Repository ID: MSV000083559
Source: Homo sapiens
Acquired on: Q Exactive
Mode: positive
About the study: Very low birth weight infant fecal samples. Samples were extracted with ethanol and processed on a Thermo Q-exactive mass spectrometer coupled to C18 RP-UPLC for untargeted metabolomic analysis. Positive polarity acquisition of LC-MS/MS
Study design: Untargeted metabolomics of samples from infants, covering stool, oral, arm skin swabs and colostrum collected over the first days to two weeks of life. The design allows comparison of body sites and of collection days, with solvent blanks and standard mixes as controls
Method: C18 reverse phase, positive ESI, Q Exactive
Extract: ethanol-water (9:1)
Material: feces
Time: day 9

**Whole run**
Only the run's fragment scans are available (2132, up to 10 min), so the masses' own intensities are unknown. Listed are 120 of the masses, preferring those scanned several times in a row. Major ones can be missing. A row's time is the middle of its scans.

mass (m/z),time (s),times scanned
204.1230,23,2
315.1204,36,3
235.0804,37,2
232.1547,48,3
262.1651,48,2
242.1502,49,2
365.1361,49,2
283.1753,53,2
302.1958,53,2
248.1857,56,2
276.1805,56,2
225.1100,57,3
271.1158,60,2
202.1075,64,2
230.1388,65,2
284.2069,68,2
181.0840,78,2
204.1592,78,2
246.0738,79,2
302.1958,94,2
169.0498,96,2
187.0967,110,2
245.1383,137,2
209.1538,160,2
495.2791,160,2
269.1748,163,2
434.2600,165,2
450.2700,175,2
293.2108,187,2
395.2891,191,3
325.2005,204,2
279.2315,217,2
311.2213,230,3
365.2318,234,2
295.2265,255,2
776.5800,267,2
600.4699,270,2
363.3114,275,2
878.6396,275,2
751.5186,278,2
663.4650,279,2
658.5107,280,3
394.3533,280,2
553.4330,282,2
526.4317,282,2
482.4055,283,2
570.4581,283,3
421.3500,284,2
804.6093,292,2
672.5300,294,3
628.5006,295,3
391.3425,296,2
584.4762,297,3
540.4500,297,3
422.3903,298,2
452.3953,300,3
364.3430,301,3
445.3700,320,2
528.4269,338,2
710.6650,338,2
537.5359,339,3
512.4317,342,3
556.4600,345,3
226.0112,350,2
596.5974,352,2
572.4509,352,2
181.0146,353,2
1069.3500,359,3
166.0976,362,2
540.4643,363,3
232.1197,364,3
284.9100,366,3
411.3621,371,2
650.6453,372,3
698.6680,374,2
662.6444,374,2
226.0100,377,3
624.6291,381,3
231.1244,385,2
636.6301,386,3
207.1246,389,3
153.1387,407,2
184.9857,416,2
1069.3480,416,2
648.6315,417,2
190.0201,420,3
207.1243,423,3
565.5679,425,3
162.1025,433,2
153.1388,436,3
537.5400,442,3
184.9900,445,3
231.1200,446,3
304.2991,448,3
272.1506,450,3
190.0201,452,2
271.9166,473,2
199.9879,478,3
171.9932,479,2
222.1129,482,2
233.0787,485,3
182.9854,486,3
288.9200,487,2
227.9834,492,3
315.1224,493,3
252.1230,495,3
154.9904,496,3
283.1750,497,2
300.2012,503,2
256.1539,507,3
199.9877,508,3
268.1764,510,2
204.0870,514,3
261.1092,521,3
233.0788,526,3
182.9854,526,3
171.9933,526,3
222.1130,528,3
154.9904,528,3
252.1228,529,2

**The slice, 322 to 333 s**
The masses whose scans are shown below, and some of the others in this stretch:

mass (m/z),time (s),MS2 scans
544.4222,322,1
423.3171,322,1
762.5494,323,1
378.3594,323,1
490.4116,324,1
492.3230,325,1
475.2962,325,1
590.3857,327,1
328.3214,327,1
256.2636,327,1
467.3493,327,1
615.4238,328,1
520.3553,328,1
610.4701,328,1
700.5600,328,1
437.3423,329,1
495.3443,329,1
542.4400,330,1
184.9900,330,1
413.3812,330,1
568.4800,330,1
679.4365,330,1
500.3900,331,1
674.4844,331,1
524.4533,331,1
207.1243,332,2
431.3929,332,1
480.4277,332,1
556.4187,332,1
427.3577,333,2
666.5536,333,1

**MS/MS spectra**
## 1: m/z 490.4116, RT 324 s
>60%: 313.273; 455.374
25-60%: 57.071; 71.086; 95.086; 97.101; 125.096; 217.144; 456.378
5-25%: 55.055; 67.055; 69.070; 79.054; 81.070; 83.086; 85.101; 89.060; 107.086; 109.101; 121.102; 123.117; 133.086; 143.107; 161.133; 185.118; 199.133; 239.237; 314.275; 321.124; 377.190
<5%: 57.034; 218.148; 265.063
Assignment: Ion formula probably C27H56NO6+.
Peak formulas, by exact mass:
- 455.374 C27H51O5+ loss of H2O + NH3
- 313.273 C19H37O3+
- 239.237 C16H31O+
- 217.144 C11H21O4+
- 199.133 C11H19O3+
- 185.118 C10H17O3+
- 161.133 C12H17+
- 143.107 C8H15O2+
- 125.096 C8H13O+
- 123.117 C9H15+
- 121.102 C9H13+
- 109.101 C8H13+
- 107.086 C8H11+
- 97.101 C7H13+
- 95.086 C7H11+
- 85.101 C6H13+
- 83.086 C6H11+
- 81.070 C6H9+
- 79.054 C6H7+
- 71.086 C5H11+
- 69.070 C5H9+
- 67.055 C5H7+
- 57.071 C4H9+
- 57.034 C3H5O+
- 55.055 C4H7+

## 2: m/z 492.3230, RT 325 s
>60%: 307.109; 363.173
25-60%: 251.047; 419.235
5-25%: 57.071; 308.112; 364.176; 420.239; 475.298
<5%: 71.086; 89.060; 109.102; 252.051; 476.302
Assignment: [M+NH4]+ of C28H43O4P; best candidate, uncertain: bis(2,4-ditert-butylphenyl) hydrogen phosphate, CC(C)(C)c1ccc(OP(=O)(O)Oc2ccc(C(C)(C)C)cc2C(C)(C)C)c(C(C)(C)C)c1.
Structure candidates for C28H43O4P [M+NH4]+, most likely first:
- 0.64 bis(2,4-ditert-butylphenyl) hydrogen phosphate, CC(C)(C)c1ccc(OP(=O)(O)Oc2ccc(C(C)(C)C)cc2C(C)(C)C)c(C(C)(C)C)c1
- 0.04 bis(2,6-ditert-butylphenyl) hydrogen phosphate, CC(C)(C)c1cccc(C(C)(C)C)c1OP(=O)(O)Oc1c(C(C)(C)C)cccc1C(C)(C)C
- 0.03 bis(3,5-ditert-butylphenyl) hydrogen phosphate, CC(C)(C)c1cc(OP(=O)(O)Oc2cc(C(C)(C)C)cc(C(C)(C)C)c2)cc(C(C)(C)C)c1
- 0.29 not listed
Peak formulas, by exact mass:
- 475.298 C28H44O4P+ loss of NH3
- 419.235 C24H36O4P+ loss of C4H11N
- 363.173 C20H28O4P+
- 307.109 C16H20O4P+
- 251.047 C12H12O4P+
- 57.071 C4H9+

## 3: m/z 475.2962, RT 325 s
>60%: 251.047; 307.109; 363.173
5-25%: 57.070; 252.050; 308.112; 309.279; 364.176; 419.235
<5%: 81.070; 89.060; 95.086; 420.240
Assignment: Comes out with scan 2, and together they fit one molecule, C28H43O4P, as [M+NH4]+ there and [M+H]+ here. So this ion is probably C28H44O4P+.
Peak formulas, by exact mass:
- 419.235 C24H36O4P+ loss of C4H8
- 363.173 C20H28O4P+
- 307.109 C16H20O4P+
- 251.047 C12H12O4P+
- 95.086 C7H11+
- 57.070 C4H9+

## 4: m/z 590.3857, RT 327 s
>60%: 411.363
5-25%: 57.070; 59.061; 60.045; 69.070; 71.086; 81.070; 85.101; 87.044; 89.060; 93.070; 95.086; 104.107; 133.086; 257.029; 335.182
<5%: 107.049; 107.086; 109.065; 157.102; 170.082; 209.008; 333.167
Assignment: By mass alone: 104.107 C5H14NO+, 95.086 C7H11+, 93.070 C7H9+, 89.060 C4H9O2+, 87.044 C4H7O2+, 85.101 C6H13+, 81.070 C6H9+, 71.086 C5H11+, 69.070 C5H9+, 60.045 C2H6NO+, 59.061 C2H7N2+, 57.070 C4H9+.

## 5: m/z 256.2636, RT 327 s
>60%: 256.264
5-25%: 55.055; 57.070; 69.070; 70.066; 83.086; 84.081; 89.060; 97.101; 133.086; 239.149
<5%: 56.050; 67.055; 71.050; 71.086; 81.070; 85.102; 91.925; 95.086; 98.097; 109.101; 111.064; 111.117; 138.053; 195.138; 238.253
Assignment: C16H34NO+; most likely C16H33NO as [M+H]+. No structure assigned.
Peak formulas, by exact mass:
- 256.264 precursor
- 238.253 C16H32N+ loss of H2O
- 111.117 C8H15+
- 109.101 C8H13+
- 98.097 C6H12N+
- 97.101 C7H13+
- 95.086 C7H11+
- 85.102 C6H13+
- 84.081 C5H10N+
- 83.086 C6H11+
- 81.070 C6H9+
- 71.086 C5H11+
- 71.050 C4H7O+
- 70.066 C4H8N+
- 69.070 C5H9+
- 67.055 C5H7+
- 57.070 C4H9+
- 56.050 C3H6N+
- 55.055 C4H7+

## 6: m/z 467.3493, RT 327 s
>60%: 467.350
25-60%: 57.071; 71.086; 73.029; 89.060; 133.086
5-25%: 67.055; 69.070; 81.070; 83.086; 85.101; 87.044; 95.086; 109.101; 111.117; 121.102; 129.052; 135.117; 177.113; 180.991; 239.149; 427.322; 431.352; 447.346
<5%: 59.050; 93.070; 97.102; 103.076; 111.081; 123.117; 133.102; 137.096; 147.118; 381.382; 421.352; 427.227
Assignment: C29H48NaO3+; most likely C29H48O3 as [M+Na]+. No structure assigned. Another ion of the same compound would help confirm this.
Peak formulas, by exact mass:
- 467.350 precursor
- 137.096 C9H13O+
- 135.117 C10H15+
- 133.102 C10H13+
- 129.052 C4H10NaO3+
- 123.117 C9H15+
- 121.102 C9H13+
- 111.117 C8H15+
- 111.081 C7H11O+
- 109.101 C8H13+
- 103.076 C5H11O2+
- 97.102 C7H13+
- 95.086 C7H11+
- 93.070 C7H9+
- 87.044 C4H7O2+
- 85.101 C6H13+
- 83.086 C6H11+
- 81.070 C6H9+
- 73.029 C3H5O2+
- 71.086 C5H11+
- 69.070 C5H9+
- 67.055 C5H7+
- 59.050 C3H7O+
- 57.071 C4H9+

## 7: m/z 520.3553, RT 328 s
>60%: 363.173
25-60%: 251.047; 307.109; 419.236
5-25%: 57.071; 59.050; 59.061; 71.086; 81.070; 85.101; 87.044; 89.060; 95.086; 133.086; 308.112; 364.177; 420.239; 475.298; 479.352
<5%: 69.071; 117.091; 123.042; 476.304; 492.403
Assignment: [M+NH4]+ of C30H47O4P; best candidate, uncertain: bis(2,4-ditert-butylphenyl) ethyl phosphate, CCOP(=O)(Oc1ccc(C(C)(C)C)cc1C(C)(C)C)Oc1ccc(C(C)(C)C)cc1C(C)(C)C.
Structure candidates for C30H47O4P [M+NH4]+, most likely first:
- 0.63 bis(2,4-ditert-butylphenyl) ethyl phosphate, CCOP(=O)(Oc1ccc(C(C)(C)C)cc1C(C)(C)C)Oc1ccc(C(C)(C)C)cc1C(C)(C)C
- 0.37 not listed
Peak formulas, by exact mass:
- 475.298 C28H44O4P+ loss of C2H7N
- 419.236 C24H36O4P+
- 363.173 C20H28O4P+
- 307.109 C16H20O4P+
- 251.047 C12H12O4P+
- 95.086 C7H11+
- 85.101 C6H13+
- 81.070 C6H9+
- 71.086 C5H11+
- 59.050 C3H7O+
- 57.071 C4H9+

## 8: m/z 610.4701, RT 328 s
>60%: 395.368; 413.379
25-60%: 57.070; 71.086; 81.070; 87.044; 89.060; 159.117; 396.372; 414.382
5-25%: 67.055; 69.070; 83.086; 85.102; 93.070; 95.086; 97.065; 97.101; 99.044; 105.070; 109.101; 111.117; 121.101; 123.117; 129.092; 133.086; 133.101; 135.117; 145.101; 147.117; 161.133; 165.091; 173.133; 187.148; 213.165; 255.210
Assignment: C35H64NO7+; most likely C35H60O7 as [M+NH4]+. No structure assigned. A better scan would help confirm this.
Peak formulas, by exact mass:
- 413.379 C29H49O+
- 255.210 C19H27+
- 213.165 C16H21+
- 187.148 C14H19+
- 173.133 C13H17+
- 165.091 C10H13O2+
- 161.133 C12H17+
- 159.117 C12H15+
- 147.117 C11H15+
- 145.101 C11H13+
- 135.117 C10H15+
- 133.101 C10H13+
- 129.092 C7H13O2+
- 123.117 C9H15+
- 121.101 C9H13+
- 111.117 C8H15+
- 109.101 C8H13+
- 105.070 C8H9+
- 99.044 C5H7O2+
- 97.101 C7H13+
- 97.065 C6H9O+
- 95.086 C7H11+
- 93.070 C7H9+
- 87.044 C4H7O2+
- 85.102 C6H13+
- 83.086 C6H11+
- 81.070 C6H9+
- 71.086 C5H11+
- 69.070 C5H9+
- 67.055 C5H7+
- 57.070 C4H9+

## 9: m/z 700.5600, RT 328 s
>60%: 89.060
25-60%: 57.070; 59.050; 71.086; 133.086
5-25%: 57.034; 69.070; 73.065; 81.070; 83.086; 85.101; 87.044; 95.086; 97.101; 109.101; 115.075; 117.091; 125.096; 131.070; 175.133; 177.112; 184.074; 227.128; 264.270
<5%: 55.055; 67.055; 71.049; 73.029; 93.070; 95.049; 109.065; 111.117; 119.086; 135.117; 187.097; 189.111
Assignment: Ion formula probably C36H78NO11+.
Structure candidates for C36H74O11 [M+NH4]+, most likely first:
- 0.04 CCCCCCCCCCCCCCCCOCCOCCOCCOCCOCCOCCOCCOCCOCCOCCO
- 0.04 CCCCCCCCCCCCOCC(C)OCC(C)OCC(C)OCC(C)OCCOCCOCCOCCOCCOCCO
- 0.03 CCCCCCCCCCCCCCOCC(C)OCC(C)OCCOCCOCCOCCOCCOCCOCCOCCO (in silico)
- 0.89 not listed
Peak formulas, by exact mass:
- 264.270 C18H34N+
- 227.128 C12H19O4+
- 189.111 C9H17O4+
- 187.097 C9H15O4+
- 177.112 C8H17O4+
- 175.133 C9H19O3+
- 133.086 C6H13O3+
- 131.070 C6H11O3+
- 125.096 C8H13O+
- 117.091 C6H13O2+
- 115.075 C6H11O2+
- 109.101 C8H13+
- 109.065 C7H9O+
- 97.101 C7H13+
- 95.086 C7H11+
- 89.060 C4H9O2+
- 87.044 C4H7O2+
- 85.101 C6H13+
- 83.086 C6H11+
- 81.070 C6H9+
- 73.065 C4H9O+
- 73.029 C3H5O2+
- 71.086 C5H11+
- 71.049 C4H7O+
- 69.070 C5H9+
- 59.050 C3H7O+
- 57.070 C4H9+
- 57.034 C3H5O+
- 55.055 C4H7+

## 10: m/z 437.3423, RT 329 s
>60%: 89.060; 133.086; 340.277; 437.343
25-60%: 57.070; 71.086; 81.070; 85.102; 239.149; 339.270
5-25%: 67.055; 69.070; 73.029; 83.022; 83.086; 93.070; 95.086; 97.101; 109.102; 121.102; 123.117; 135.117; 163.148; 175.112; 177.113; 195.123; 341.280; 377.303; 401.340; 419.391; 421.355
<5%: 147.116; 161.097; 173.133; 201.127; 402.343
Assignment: Ion formula probably C30H45O2+. Another ion of the same compound would help confirm this.
Peak formulas, by exact mass:
- 437.343 precursor
- 340.277 C24H36O+•
- 339.270 C24H35O+ loss of C6H10O
- 201.127 C14H17O+
- 175.112 C12H15O+
- 173.133 C13H17+
- 163.148 C12H19+
- 161.097 C11H13O+
- 135.117 C10H15+
- 123.117 C9H15+
- 121.102 C9H13+
- 109.102 C8H13+
- 97.101 C7H13+
- 95.086 C7H11+
- 93.070 C7H9+
- 85.102 C6H13+
- 83.086 C6H11+
- 81.070 C6H9+
- 73.029 C3H5O2+
- 71.086 C5H11+
- 69.070 C5H9+
- 67.055 C5H7+
- 57.070 C4H9+

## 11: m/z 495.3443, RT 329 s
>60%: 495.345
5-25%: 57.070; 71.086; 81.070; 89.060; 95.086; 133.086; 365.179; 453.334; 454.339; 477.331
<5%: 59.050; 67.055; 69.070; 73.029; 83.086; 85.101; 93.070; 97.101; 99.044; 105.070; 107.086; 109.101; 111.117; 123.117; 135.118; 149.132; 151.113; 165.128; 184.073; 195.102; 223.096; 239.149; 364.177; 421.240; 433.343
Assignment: C30H48NaO4+; most likely C30H48O4 as [M+Na]+. No structure assigned.
Structure candidates for C30H48O4 [M+Na]+, most likely first:
- 0.08 CC(=O)Oc1cccc(CC=C(C)CCCC(C)CCCC(C)CCCC(C)C)c1OC(C)=O
- 0.06 CC(=O)Oc1ccc(CC=C(C)CCCC(C)CCCC(C)CCCC(C)C)cc1OC(C)=O
- 0.05 CC(=O)Oc1ccc(OC(C)=O)c(CC=C(C)CCCC(C)CCCC(C)CCCC(C)C)c1
- 0.81 not listed
Peak formulas, by exact mass:
- 495.345 precursor
- 453.334 C28H46NaO3+ loss of C2H2O
- 433.343 C29H46NaO+ loss of CH2O3
- 223.096 C12H15O4+
- 195.102 C11H15O3+
- 165.128 C11H17O+
- 151.113 C10H15O+
- 149.132 C11H17+
- 135.118 C10H15+
- 123.117 C9H15+
- 111.117 C8H15+
- 109.101 C8H13+
- 107.086 C8H11+
- 105.070 C8H9+
- 99.044 C5H7O2+
- 97.101 C7H13+
- 95.086 C7H11+
- 93.070 C7H9+
- 85.101 C6H13+
- 83.086 C6H11+
- 81.070 C6H9+
- 73.029 C3H5O2+
- 71.086 C5H11+
- 69.070 C5H9+
- 67.055 C5H7+
- 59.050 C3H7O+
- 57.070 C4H9+

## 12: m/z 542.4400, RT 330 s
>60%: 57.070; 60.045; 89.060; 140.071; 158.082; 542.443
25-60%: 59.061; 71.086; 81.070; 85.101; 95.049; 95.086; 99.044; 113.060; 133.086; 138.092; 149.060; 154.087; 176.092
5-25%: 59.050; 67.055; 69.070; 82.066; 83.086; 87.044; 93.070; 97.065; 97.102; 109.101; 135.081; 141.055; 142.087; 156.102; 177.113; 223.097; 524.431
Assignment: Mass differences fit H2O to 524.431. By mass alone: 138.092 C8H12NO+, 133.086 C6H13O3+, 109.101 C8H13+, 97.102 C7H13+, 95.086 C7H11+, 93.070 C7H9+, 89.060 C4H9O2+, 87.044 C4H7O2+, 85.101 C6H13+, 83.086 C6H11+, 82.066 C5H8N+, 81.070 C6H9+, 71.086 C5H11+, 69.070 C5H9+, 67.055 C5H7+, 60.045 C2H6NO+, 59.061 C2H7N2+, 59.050 C3H7O+, 57.070 C4H9+.

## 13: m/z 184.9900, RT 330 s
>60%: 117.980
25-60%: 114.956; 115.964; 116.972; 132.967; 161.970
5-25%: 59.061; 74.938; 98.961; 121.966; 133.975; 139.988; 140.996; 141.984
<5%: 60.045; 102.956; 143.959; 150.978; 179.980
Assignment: Likely inorganic or metal-containing ion.

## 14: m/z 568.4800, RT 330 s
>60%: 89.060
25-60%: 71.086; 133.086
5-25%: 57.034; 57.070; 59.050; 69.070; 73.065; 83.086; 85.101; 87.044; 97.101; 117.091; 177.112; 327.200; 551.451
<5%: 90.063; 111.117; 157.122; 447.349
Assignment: Tentatively CCCCCCCCCCCCCCCCOCCOCCOCCOCCOCCOCCOCCO or a related isomer (C30H62O8, [M+NH4]+).
Peak formulas, by exact mass:
- 551.451 C30H63O8+ loss of NH3
- 327.200 C14H31O8+
- 117.091 C6H13O2+
- 111.117 C8H15+
- 97.101 C7H13+
- 87.044 C4H7O2+
- 85.101 C6H13+
- 83.086 C6H11+
- 73.065 C4H9O+
- 71.086 C5H11+
- 69.070 C5H9+
- 59.050 C3H7O+
- 57.070 C4H9+
- 57.034 C3H5O+

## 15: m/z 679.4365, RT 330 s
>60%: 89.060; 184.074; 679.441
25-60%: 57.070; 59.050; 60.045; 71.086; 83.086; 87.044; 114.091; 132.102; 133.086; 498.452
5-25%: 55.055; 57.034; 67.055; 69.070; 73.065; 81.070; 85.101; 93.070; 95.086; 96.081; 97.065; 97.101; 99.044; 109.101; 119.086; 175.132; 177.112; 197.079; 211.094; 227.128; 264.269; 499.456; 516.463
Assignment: By mass alone: 119.086 C9H11+, 109.101 C8H13+, 97.101 C7H13+, 96.081 C6H10N+, 95.086 C7H11+, 93.070 C7H9+, 89.060 C4H9O2+, 87.044 C4H7O2+, 85.101 C6H13+, 83.086 C6H11+, 81.070 C6H9+, 71.086 C5H11+, 69.070 C5H9+, 67.055 C5H7+, 60.045 C2H6NO+, 59.050 C3H7O+, 57.070 C4H9+, 57.034 C3H5O+, 55.055 C4H7+.

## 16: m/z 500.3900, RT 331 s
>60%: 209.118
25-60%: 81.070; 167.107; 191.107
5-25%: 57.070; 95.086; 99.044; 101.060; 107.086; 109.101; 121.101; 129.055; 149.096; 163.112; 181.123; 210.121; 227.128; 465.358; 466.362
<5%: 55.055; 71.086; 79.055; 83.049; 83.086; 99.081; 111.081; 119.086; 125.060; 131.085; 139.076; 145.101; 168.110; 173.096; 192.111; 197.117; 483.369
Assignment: By mass alone: 121.101 C9H13+, 109.101 C8H13+, 107.086 C8H11+, 95.086 C7H11+, 81.070 C6H9+, 57.070 C4H9+.

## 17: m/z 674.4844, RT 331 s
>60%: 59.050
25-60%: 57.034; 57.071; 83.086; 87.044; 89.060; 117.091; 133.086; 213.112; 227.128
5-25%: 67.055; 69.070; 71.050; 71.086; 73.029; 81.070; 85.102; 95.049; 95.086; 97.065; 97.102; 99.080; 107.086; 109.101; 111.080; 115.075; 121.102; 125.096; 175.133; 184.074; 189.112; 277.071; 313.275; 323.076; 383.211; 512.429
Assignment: Ion formula probably C36H68NO10+.
Peak formulas, by exact mass:
- 512.429 C30H58NO5+
- 313.275 C19H37O3+
- 277.071 C14H13O6+
- 227.128 C12H19O4+
- 213.112 C11H17O4+
- 189.112 C9H17O4+
- 175.133 C9H19O3+
- 125.096 C8H13O+
- 121.102 C9H13+
- 117.091 C6H13O2+
- 115.075 C6H11O2+
- 111.080 C7H11O+
- 109.101 C8H13+
- 107.086 C8H11+
- 99.080 C6H11O+
- 97.102 C7H13+
- 97.065 C6H9O+
- 95.086 C7H11+
- 95.049 C6H7O+
- 87.044 C4H7O2+
- 85.102 C6H13+
- 83.086 C6H11+
- 81.070 C6H9+
- 73.029 C3H5O2+
- 71.086 C5H11+
- 71.050 C4H7O+
- 69.070 C5H9+
- 67.055 C5H7+
- 59.050 C3H7O+
- 57.071 C4H9+
- 57.034 C3H5O+

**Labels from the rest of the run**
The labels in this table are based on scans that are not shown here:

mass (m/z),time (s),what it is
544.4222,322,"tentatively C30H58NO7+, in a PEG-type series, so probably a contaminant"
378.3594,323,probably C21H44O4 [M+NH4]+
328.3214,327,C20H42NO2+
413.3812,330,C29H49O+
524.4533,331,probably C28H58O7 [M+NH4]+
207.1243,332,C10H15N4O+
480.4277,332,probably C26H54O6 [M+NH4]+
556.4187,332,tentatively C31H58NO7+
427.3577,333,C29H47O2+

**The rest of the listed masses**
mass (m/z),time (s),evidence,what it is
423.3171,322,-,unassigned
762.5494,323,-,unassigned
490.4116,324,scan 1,tentatively C27H56NO6+
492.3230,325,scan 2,"tentatively bis(2,4-ditert-butylphenyl) hydrogen phosphate, C28H43O4P [M+NH4]+, usually a lab contaminant"
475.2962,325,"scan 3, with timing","probably [M+H]+ of the molecule that gives 492.3230 (C28H43O4P), usually a lab contaminant"
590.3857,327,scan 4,unassigned
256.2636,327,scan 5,probably C16H33NO [M+H]+
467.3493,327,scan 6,probably C29H48O3 [M+Na]+
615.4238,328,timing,probably [M+Na]+ of the molecule that gives 610.4701 (C35H60O7)
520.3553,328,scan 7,"tentatively bis(2,4-ditert-butylphenyl) ethyl phosphate, C30H47O4P [M+NH4]+, usually a lab contaminant"
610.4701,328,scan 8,probably C35H60O7 [M+NH4]+
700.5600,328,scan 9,tentatively C36H78NO11+
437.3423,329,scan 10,tentatively C30H45O2+
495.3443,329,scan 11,probably C30H48O4 [M+Na]+
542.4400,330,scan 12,unassigned
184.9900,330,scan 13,probably an inorganic or metal-containing ion
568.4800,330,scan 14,"tentatively CCCCCCCCCCCCCCCCOCCOCCOCCOCCOCCOCCOCCO or an isomer, C30H62O8 [M+NH4]+, usually a lab contaminant"
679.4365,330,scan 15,unassigned
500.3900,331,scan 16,unassigned
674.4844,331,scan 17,tentatively C36H68NO10+
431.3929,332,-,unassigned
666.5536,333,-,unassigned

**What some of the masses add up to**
- At 325 s, 2 masses probably come from one molecule, tentatively bis(2,4-ditert-butylphenyl) hydrogen phosphate (C28H43O4P), usually a lab contaminant: 492.3230 [M+NH4]+ and 475.2962 [M+H]+.
- At 328 s, 2 masses probably come from one molecule, C35H60O7: 610.4701 [M+NH4]+ and 615.4238 [M+Na]+.